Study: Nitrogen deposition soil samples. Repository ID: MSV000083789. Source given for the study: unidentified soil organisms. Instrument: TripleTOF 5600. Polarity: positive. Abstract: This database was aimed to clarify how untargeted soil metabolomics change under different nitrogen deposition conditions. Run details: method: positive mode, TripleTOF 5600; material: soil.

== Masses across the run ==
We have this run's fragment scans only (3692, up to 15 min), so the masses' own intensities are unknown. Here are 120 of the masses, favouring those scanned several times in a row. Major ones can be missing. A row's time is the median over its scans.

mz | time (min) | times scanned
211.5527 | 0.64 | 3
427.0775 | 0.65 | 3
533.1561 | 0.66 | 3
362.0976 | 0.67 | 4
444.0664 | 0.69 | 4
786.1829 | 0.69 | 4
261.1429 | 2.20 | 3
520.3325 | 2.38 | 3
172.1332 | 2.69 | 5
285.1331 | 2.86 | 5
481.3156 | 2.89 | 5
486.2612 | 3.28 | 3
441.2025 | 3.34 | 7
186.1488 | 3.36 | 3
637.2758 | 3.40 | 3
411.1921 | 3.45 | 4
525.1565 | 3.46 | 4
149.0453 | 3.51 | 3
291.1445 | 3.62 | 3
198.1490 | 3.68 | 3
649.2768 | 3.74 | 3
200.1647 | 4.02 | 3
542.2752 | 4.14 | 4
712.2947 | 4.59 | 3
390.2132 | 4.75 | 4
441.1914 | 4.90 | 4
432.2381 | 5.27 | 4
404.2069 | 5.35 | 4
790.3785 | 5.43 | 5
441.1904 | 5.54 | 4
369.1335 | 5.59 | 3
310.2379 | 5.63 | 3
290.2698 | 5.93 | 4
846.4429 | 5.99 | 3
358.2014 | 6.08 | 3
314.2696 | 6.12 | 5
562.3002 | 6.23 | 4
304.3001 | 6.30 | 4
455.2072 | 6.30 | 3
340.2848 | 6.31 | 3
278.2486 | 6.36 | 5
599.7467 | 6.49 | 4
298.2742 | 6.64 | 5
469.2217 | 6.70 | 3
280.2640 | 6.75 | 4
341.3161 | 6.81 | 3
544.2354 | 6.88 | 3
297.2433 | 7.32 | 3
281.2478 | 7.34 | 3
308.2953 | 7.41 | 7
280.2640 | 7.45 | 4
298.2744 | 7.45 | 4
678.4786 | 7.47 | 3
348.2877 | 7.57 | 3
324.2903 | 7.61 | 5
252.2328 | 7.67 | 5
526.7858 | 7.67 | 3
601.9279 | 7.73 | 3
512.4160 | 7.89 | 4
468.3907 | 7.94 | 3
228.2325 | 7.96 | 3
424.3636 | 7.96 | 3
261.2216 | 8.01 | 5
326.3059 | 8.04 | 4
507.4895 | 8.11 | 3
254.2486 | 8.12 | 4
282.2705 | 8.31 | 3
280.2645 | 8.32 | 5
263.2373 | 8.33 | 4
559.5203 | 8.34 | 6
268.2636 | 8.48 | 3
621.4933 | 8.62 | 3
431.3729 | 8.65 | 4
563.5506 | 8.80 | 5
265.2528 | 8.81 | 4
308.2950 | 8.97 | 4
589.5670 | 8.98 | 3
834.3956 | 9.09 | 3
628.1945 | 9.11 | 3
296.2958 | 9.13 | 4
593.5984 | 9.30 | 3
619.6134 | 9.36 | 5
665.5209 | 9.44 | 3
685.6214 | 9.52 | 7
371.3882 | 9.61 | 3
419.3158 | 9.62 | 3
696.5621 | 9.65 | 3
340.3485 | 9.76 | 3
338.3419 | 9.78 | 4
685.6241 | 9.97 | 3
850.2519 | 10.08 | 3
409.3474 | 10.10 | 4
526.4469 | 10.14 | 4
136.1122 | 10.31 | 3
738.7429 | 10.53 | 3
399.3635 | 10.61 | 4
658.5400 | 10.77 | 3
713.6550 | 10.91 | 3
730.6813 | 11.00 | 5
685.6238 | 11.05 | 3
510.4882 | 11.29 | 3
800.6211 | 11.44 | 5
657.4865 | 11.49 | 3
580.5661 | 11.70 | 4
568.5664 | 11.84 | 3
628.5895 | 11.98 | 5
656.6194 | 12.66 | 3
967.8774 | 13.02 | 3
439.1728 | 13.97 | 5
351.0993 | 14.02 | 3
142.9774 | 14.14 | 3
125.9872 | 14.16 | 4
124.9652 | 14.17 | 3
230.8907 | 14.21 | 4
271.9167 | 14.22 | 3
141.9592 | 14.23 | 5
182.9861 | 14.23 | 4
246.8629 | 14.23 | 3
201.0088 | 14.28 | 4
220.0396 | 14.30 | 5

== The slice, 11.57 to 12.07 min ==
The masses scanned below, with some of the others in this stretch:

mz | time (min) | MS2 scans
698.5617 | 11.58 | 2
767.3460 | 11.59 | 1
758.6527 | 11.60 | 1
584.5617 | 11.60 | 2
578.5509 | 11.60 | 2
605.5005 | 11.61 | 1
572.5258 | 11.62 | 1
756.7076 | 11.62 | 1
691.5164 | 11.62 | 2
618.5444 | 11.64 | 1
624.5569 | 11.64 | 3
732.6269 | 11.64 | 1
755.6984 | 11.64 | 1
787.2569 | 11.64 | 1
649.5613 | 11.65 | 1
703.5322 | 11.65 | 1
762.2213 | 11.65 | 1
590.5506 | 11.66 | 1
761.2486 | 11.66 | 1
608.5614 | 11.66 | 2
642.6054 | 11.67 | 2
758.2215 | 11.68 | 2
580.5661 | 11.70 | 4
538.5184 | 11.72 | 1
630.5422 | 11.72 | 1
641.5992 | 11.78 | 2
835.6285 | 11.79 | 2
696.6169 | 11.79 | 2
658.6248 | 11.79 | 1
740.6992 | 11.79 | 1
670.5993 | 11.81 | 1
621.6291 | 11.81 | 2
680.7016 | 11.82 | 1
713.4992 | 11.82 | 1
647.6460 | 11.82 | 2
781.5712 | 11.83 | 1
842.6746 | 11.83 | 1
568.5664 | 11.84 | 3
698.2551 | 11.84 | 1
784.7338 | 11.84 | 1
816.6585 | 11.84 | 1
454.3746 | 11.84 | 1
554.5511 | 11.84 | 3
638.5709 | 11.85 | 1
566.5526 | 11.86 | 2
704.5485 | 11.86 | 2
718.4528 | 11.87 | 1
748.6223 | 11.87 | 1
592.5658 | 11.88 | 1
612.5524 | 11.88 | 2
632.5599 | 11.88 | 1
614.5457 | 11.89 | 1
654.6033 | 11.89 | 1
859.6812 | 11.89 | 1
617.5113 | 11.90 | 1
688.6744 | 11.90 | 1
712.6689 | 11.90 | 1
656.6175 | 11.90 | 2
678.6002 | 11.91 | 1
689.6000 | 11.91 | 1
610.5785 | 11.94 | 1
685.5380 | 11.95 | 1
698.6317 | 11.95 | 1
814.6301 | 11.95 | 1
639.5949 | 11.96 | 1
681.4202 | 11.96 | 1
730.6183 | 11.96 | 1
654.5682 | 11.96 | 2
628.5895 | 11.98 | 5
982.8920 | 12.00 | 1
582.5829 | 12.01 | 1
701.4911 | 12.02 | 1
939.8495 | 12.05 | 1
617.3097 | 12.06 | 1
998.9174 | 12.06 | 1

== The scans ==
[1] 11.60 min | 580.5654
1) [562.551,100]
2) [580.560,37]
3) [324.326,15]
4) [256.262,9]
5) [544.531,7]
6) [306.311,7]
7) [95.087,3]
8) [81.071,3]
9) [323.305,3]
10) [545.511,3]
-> Ion formula C37H74NO3+; adduct and structure open. A better scan would help confirm this.

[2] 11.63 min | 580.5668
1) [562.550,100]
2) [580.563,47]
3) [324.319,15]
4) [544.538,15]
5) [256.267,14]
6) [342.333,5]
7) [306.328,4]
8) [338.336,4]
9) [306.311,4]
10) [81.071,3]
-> Ion formula C37H74NO3+; adduct and structure open.

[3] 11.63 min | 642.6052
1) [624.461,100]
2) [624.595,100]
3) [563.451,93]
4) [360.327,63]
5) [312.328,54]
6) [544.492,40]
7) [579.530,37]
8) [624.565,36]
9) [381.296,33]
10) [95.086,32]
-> Tentatively the lipid Cer 39:0;O4 (C39H79NO5, [M+H]+).

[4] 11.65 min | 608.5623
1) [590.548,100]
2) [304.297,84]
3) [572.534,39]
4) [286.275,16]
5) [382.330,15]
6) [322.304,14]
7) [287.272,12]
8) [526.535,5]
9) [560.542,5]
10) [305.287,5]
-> Probably Cer 38:2;O3, C38H73NO4, as [M+H]+. A better scan would help confirm this.
Assigned peaks:
  590.548 C38H72NO3+ (H2O lost)
  560.542 C37H70NO2+ (CH4O2 lost)
  526.535 C37H68N+
  382.330 C23H44NO3+
  305.287 C21H37O+
  287.272 C21H35+
  286.275 C17H36NO2+

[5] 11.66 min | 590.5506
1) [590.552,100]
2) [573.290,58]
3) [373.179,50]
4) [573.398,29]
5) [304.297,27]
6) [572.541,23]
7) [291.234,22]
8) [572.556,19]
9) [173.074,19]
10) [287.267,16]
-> Ion formula C38H72NO3+; adduct and structure open. Another ion of the same compound would help confirm this.

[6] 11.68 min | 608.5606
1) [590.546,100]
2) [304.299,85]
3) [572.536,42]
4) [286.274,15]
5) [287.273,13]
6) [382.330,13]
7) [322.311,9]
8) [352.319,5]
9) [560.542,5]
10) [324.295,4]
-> Ion formula C38H74NO4+; adduct and structure open.
Assigned peaks:
  572.536 C38H70NO2+ (2 H2O lost)
  560.542 C37H70NO2+ (CH4O2 lost)
  382.330 C23H44NO3+
  352.319 C22H42NO2+
  322.311 C21H40NO+
  304.299 C21H38N+
  287.273 C21H35+
  286.274 C17H36NO2+

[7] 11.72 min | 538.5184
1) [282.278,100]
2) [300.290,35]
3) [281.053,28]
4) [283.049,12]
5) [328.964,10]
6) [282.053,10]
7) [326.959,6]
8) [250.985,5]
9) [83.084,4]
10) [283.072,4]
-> Best ion formula, uncertain: C34H68NO3+. A better scan would help confirm this.
Assigned peaks:
  300.290 C18H38NO2+
  282.278 C18H36NO+

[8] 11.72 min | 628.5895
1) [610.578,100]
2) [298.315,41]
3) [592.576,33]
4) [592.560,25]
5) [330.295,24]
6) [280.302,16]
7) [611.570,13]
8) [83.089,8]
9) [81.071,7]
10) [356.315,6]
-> Likely formula C38H77NO5 ([M+H]+, ion C38H78NO5+). A better scan would help confirm this.
Assigned peaks:
  610.578 C38H76NO4+ (H2O lost)
  356.315 C21H42NO3+
  280.302 C19H38N+
  81.071 C6H9+

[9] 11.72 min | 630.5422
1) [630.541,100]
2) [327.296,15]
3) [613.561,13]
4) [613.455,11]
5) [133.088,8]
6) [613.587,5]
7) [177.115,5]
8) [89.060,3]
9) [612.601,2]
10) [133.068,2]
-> Comes out with scan 4, and the two masses fit one molecule, C38H73NO4, as [M+H]+ there and [M+Na]+ here. That would make the ion C38H73NNaO4+.

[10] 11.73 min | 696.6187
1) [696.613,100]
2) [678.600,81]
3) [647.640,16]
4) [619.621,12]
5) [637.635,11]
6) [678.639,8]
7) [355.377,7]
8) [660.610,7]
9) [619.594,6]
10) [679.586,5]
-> Best ion formula, uncertain: C42H82NO6+. A better scan would help confirm this.
Assigned peaks:
  696.613 C42H82NO6+ (precursor)
  679.586 C42H79O6+ (NH3 lost)
  678.600 C42H80NO5+ (H2O lost)

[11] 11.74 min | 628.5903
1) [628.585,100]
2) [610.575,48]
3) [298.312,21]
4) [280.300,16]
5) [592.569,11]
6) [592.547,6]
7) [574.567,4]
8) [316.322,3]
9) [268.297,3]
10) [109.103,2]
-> Probably Cer 38:0;O4, C38H77NO5, as [M+H]+.
Assigned peaks:
  628.585 C38H78NO5+ (precursor)
  610.575 C38H76NO4+ (H2O lost)
  592.569 C38H74NO3+ (2 H2O lost)
  316.322 C19H42NO2+
  298.312 C19H40NO+
  280.300 C19H38N+
  109.103 C8H13+

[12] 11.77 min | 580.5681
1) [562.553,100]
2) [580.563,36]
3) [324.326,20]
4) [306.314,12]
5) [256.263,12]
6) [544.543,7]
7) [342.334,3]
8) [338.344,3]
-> Tentatively the lipid Cer 37:1;O2 (C37H73NO3, [M+H]+).
Assigned peaks:
  580.563 C37H74NO3+ (precursor)
  562.553 C37H72NO2+ (H2O lost)
  544.543 C37H70NO+ (2 H2O lost)
  324.326 C21H42NO+
  306.314 C21H40N+
  256.263 C16H34NO+

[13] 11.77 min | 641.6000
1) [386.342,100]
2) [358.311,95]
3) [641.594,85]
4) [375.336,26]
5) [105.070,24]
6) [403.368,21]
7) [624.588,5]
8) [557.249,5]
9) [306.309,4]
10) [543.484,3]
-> Likely formula C42H76N2O2 ([M+H]+, ion C42H77N2O2+).
Assigned peaks:
  641.594 C42H77N2O2+ (precursor)
  403.368 C26H47N2O+
  386.342 C26H44NO+
  375.336 C24H43N2O+
  358.311 C24H40NO+
  105.070 C8H9+
Ranked candidates for C42H76N2O2 [M+H]+:
  CCCCCCCCCCCCCCCCCC(=O)NCc1cccc(CNC(=O)CCCCCCCCCCCCCCC)c1 (in silico) (0.21)
  not listed (0.79)

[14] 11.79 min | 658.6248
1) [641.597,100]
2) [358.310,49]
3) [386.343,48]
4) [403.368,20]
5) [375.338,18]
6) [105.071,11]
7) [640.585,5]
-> Elutes with scan 13, and the two masses fit one molecule, C42H76N2O2, as [M+H]+ there and [M+NH4]+ here. The ion is then C42H80N3O2+.
Assigned peaks:
  641.597 C42H77N2O2+ (NH3 lost)
  403.368 C26H47N2O+
  386.343 C26H44NO+
  375.338 C24H43N2O+
  358.310 C24H40NO+
  105.071 C8H9+
Ranked candidates for C42H76N2O2 [M+NH4]+:
  CCCCCCCCCCCCCCCCCC(=O)NCc1cccc(CNC(=O)CCCCCCCCCCCCCCC)c1 (in silico) (0.20)
  not listed (0.80)

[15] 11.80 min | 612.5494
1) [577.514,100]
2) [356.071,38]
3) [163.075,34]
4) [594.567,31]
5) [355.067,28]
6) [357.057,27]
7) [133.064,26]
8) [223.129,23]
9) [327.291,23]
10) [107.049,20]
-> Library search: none. Formula: undetermined. Precursor loses H2O + NH3 to 577.514.

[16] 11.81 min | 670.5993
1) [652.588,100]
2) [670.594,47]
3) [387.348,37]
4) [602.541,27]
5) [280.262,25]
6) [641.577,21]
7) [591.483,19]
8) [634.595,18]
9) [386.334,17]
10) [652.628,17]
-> Best ion formula, uncertain: C40H80NO6+.
Assigned peaks:
  670.594 C40H80NO6+ (precursor)
  652.588 C40H78NO5+ (H2O lost)
  641.577 C39H77O6+ (CH3N lost)
  602.541 C35H72NO6+ (C5H8 lost)
  387.348 C23H47O4+

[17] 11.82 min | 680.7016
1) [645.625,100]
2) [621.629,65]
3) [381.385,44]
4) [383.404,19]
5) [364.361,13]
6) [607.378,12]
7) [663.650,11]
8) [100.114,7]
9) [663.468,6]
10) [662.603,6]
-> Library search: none. Formula: undetermined. Precursor loses C3H9N to 621.629. By mass alone: 100.114 C6H14N+.

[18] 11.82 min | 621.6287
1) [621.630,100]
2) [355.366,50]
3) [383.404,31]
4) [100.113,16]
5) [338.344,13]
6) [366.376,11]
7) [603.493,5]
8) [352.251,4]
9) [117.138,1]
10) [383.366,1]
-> Likely formula C40H80N2O2 ([M+H]+, ion C40H81N2O2+).
Assigned peaks:
  621.630 C40H81N2O2+ (precursor)
  383.404 C24H51N2O+
  366.376 C24H48NO+
  355.366 C22H47N2O+
  338.344 C22H44NO+
  100.113 C6H14N+
Ranked candidates for C40H80N2O2 [M+H]+:
  CCCCCCCCCCCCCCCCCC(=O)NCCCCCCNC(=O)CCCCCCCCCCCCCCC (in silico) (0.19)
  N-[(5R)-5-(hexadecanoylamino)hexyl]octadecanamide, CCCCCCCCCCCCCCCCCC(=O)NCCCCC(C)NC(=O)CCCCCCCCCCCCCCC (0.07)
  N-[(2R)-6-(hexadecanoylamino)hexan-2-yl]octadecanamide, CCCCCCCCCCCCCCCCCC(=O)NC(C)CCCCNC(=O)CCCCCCCCCCCCCCC (0.04)
  not listed (0.70)

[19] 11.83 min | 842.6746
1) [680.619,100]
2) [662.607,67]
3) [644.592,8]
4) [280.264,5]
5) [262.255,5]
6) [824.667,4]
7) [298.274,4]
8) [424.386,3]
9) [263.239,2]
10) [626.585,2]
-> Tentatively the lipid HexCer 42:2;O4 (C48H91NO10, [M+H]+).
Assigned peaks:
  824.667 C48H90NO9+ (H2O lost)
  680.619 C42H82NO5+ (C6H10O5 lost)
  662.607 C42H80NO4+ (C6H12O6 lost)
  280.264 C18H34NO+
  262.255 C18H32N+

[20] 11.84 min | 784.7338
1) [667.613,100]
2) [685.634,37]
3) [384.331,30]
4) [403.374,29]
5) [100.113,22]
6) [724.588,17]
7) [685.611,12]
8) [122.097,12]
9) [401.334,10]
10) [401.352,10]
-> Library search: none. Formula: undetermined. By mass alone: 122.097 C8H12N+, 100.113 C6H14N+.

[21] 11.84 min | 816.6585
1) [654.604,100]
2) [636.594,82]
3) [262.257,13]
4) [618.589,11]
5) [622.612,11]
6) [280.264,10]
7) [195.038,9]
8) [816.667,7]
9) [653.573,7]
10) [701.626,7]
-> Tentatively the lipid HexCer 40:1;O4 (C46H89NO10, [M+H]+).
Assigned peaks:
  816.667 C46H90NO10+ (precursor)
  701.626 C42H85O7+ (C4H5NO3 lost)
  654.604 C40H80NO5+ (C6H10O5 lost)
  653.573 C40H77O6+ (C6H13NO4 lost)
  636.594 C40H78NO4+ (C6H12O6 lost)
  622.612 C40H80NO3+ (C6H10O7 lost)
  618.589 C40H76NO3+ (C6H14O7 lost)
  280.264 C18H34NO+

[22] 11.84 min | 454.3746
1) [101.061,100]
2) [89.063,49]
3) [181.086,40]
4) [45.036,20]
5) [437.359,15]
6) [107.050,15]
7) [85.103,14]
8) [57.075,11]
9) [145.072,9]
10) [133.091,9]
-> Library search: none. Formula: undetermined. By mass alone: 101.061 C5H9O2+, 85.103 C6H13+.

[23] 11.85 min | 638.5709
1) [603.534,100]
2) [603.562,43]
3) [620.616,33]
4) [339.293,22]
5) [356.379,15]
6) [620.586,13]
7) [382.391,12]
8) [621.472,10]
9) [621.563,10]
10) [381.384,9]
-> Ion formula C39H76NO5+; adduct and structure open. Likely class: Glycerolipids. A better scan would help confirm this.
Assigned peaks:
  603.534 C39H71O4+ (H2O + NH3 lost)

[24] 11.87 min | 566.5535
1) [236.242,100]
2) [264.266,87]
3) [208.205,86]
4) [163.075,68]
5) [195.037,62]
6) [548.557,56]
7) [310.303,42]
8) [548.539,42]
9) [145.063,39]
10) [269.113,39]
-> Best ion formula, uncertain: C36H72NO3+. Much of the strong signal is not assigned to this ion.

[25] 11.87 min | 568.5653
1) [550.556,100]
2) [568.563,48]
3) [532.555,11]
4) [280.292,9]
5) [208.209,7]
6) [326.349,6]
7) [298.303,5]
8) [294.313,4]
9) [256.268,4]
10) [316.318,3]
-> Tentatively the lipid Cer 36:0;O2 (C36H73NO3, [M+H]+). A better scan would help confirm this.
Assigned peaks:
  568.563 C36H74NO3+ (precursor)
  550.556 C36H72NO2+ (H2O lost)

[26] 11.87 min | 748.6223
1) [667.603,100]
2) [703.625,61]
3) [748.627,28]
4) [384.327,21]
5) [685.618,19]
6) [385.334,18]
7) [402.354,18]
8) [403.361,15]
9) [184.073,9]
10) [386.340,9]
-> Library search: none. Tentative formulas, best first: C49H82NO4+ 0.35.

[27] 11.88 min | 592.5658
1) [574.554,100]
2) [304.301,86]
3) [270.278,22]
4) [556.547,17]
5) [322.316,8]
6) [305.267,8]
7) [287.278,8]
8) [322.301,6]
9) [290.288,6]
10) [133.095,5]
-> Probably Cer 38:2;O2, C38H73NO3, as [M+H]+.
Assigned peaks:
  574.554 C38H72NO2+ (H2O lost)
  556.547 C38H70NO+ (2 H2O lost)
  304.301 C21H38N+
  290.288 C20H36N+
  270.278 C17H36NO+

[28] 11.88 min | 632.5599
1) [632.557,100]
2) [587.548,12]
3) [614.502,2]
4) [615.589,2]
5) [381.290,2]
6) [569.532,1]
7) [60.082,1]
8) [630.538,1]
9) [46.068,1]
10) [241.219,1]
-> Ion formula C38H75NNaO4+; adduct and structure open. Another ion of the same compound would help confirm this.

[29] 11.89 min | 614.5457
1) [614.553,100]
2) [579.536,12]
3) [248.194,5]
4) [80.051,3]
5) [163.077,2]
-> Elutes with scan 27, and together they fit one molecule, C38H73NO3, as [M+H]+ there and [M+Na]+ here. Probably Cer 38:2;O2, C38H73NO3, as [M+Na]+. Another ion of the same compound would help confirm this.
Assigned peaks:
  614.553 C38H73NNaO3+ (precursor)
  163.077 C10H11O2+

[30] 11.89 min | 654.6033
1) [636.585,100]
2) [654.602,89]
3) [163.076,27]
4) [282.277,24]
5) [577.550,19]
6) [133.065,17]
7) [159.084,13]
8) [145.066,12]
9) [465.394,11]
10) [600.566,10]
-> Best ion formula, uncertain: C40H80NO5+.

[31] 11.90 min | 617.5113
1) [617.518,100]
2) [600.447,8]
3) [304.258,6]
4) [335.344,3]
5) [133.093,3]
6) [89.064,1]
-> Best ion formula, uncertain: C37H70NaO5+. Another ion of the same compound would help confirm this.

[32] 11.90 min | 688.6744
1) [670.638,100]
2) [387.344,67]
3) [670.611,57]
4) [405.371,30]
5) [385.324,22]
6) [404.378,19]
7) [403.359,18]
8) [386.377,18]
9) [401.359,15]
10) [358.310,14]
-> Best ion formula, uncertain: C44H86N3O2+. Another ion of the same compound would help confirm this.
Assigned peaks:
  405.371 C27H49O2+
  403.359 C27H47O2+
  358.310 C24H40NO+

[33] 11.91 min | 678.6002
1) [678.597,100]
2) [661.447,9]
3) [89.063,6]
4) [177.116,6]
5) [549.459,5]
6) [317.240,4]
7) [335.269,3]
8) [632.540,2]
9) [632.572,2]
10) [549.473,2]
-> Best ion formula, uncertain: C40H81NNaO5+. Another ion of the same compound would help confirm this.

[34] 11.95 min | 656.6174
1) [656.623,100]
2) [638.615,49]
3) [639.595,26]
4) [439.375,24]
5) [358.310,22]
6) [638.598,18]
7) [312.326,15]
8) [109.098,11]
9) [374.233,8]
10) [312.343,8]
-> Best ion formula, uncertain: C40H82NO5+.
Assigned peaks:
  656.623 C40H82NO5+ (precursor)
  639.595 C40H79O5+ (NH3 lost)
  638.615 C40H80NO4+ (H2O lost)
  358.310 C24H40NO+
  312.326 C20H42NO+

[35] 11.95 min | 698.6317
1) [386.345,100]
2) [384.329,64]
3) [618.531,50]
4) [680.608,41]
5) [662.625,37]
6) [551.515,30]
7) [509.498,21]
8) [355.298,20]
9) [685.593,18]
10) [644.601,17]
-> Best ion formula, uncertain: C42H84NO6+. A better scan would help confirm this.

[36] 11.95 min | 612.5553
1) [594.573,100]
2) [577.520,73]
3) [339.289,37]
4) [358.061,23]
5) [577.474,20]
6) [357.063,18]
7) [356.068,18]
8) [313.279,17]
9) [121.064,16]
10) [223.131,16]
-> Best ion formula, uncertain: C37H74NO5+.

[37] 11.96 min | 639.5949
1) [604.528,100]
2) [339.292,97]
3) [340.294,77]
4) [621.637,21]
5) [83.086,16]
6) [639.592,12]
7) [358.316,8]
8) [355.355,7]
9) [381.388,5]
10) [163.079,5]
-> Best ion formula, uncertain: C40H79O5+.

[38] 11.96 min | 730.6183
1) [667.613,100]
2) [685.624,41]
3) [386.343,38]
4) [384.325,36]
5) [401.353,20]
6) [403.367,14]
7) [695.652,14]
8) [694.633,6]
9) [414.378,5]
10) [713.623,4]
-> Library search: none. Tentative formulas, best first: C42H84NO8+ 0.60. If right, neutral C42H83NO8, [M+H]+. Under C42H84NO8+: assigned ions: 386.343 C26H44NO+, 384.325 C26H42NO+.

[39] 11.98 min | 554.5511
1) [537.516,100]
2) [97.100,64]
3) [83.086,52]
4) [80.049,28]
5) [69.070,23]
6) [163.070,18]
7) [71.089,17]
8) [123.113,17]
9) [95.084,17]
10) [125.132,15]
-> Best ion formula, uncertain: C35H72NO3+.
Assigned peaks:
  125.132 C9H17+
  97.100 C7H13+
  83.086 C6H11+
  69.070 C5H9+

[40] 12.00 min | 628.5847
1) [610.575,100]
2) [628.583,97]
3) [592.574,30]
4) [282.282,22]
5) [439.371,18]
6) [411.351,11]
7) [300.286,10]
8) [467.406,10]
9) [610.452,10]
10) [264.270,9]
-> Tentatively the lipid Cer 38:0;O4 (C38H77NO5, [M+H]+).
Assigned peaks:
  628.583 C38H78NO5+ (precursor)
  610.575 C38H76NO4+ (H2O lost)
  592.574 C38H74NO3+ (2 H2O lost)
  282.282 C18H36NO+
  264.270 C18H34N+

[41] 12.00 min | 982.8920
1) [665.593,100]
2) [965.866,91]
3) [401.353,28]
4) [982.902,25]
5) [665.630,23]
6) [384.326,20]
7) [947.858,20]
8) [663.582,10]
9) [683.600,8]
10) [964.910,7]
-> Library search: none. Formula: undetermined. Precursor loses NH3 to 965.866, H2O + NH3 to 947.858.

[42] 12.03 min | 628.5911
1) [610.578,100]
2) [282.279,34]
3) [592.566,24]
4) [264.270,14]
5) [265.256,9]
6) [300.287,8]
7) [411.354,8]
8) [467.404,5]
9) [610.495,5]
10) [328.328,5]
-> Tentatively the lipid Cer 38:0;O4 (C38H77NO5, [M+H]+).
Assigned peaks:
  610.578 C38H76NO4+ (H2O lost)
  592.566 C38H74NO3+ (2 H2O lost)
  282.279 C18H36NO+
  265.256 C18H33O+
  264.270 C18H34N+

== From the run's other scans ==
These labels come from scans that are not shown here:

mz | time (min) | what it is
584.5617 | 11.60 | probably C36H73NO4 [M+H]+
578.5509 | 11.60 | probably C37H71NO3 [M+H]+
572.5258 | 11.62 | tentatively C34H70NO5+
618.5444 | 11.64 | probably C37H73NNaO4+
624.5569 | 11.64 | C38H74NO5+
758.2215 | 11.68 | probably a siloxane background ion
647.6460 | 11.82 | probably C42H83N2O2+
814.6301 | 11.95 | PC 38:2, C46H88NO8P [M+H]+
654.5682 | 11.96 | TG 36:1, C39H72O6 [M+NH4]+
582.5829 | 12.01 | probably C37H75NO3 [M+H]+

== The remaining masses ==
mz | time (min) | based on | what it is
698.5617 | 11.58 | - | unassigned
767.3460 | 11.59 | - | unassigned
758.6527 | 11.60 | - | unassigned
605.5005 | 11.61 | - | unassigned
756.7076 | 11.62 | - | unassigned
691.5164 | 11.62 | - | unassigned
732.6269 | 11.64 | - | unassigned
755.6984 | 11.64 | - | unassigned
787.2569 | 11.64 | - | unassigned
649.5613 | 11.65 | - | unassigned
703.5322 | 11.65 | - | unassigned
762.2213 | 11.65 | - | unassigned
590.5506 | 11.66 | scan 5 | probably C38H72NO3+
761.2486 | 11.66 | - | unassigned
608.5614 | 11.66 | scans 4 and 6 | likely Cer 38:2;O3, C38H73NO4 [M+H]+
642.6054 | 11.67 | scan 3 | tentatively Cer 39:0;O4, C39H79NO5 [M+H]+
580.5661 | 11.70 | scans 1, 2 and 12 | tentatively Cer 37:1;O2, C37H73NO3 [M+H]+
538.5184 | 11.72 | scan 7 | tentatively C34H68NO3+
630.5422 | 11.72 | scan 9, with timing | probably [M+Na]+ of the molecule that gives 608.5614 (likely Cer 38:2;O3)
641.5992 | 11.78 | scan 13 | probably C42H76N2O2 [M+H]+
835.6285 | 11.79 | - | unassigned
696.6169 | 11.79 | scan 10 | tentatively C42H82NO6+
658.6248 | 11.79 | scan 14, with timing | probably [M+NH4]+ of the molecule that gives 641.5992 (C42H76N2O2)
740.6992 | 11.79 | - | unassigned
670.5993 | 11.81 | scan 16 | tentatively C40H80NO6+
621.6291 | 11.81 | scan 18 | probably C40H80N2O2 [M+H]+
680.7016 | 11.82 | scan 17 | unassigned
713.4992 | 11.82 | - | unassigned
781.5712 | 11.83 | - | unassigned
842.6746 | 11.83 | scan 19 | tentatively HexCer 42:2;O4, C48H91NO10 [M+H]+
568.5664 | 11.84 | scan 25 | tentatively Cer 36:0;O2, C36H73NO3 [M+H]+
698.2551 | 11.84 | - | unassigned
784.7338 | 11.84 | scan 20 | unassigned
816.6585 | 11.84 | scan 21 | tentatively HexCer 40:1;O4, C46H89NO10 [M+H]+
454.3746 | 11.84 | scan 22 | unassigned
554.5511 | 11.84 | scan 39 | tentatively C35H72NO3+
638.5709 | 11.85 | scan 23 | probably C39H76NO5+
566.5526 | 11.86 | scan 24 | tentatively C36H72NO3+ (the spectrum may be mixed)
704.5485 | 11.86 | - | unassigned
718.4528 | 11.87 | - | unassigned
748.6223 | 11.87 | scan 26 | unassigned
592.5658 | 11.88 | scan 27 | likely Cer 38:2;O2, C38H73NO3 [M+H]+
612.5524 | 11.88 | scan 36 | tentatively C37H74NO5+
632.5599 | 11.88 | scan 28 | probably C38H75NNaO4+
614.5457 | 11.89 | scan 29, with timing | probably [M+Na]+ of the molecule that gives 592.5658 (likely Cer 38:2;O2)
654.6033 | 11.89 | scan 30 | tentatively C40H80NO5+
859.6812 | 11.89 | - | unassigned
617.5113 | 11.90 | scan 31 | tentatively C37H70NaO5+
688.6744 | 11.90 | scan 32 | tentatively C44H86N3O2+
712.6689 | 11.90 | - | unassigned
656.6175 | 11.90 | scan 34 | tentatively C40H82NO5+
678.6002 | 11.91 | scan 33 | tentatively C40H81NNaO5+
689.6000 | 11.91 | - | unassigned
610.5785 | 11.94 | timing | probably [M+H-H2O]+ of the molecule that gives 628.5895 (likely Cer 38:0;O4)
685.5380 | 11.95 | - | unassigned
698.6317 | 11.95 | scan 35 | tentatively C42H84NO6+
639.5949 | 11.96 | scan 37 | tentatively C40H79O5+
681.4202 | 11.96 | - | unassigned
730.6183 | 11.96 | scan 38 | unassigned
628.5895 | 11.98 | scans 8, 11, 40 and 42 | likely Cer 38:0;O4, C38H77NO5 [M+H]+
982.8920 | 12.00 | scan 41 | unassigned
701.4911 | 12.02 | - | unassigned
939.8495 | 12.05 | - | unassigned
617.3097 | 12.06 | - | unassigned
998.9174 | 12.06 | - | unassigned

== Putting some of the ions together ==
- At 11.66 min, 2 masses probably come from one molecule, likely Cer 38:2;O3 (C38H73NO4): 608.5614 [M+H]+ and 630.5422 [M+Na]+.
- At 11.78 min, 2 masses probably come from one molecule, C42H76N2O2: 641.5992 [M+H]+ and 658.6248 [M+NH4]+.
- At 11.88 min, 2 masses probably come from one molecule, likely Cer 38:2;O2 (C38H73NO3): 592.5658 [M+H]+ and 614.5457 [M+Na]+.
- At 11.98 min, 2 masses probably come from one molecule, likely Cer 38:0;O4 (C38H77NO5): 628.5895 [M+H]+ and 610.5785 [M+H-H2O]+.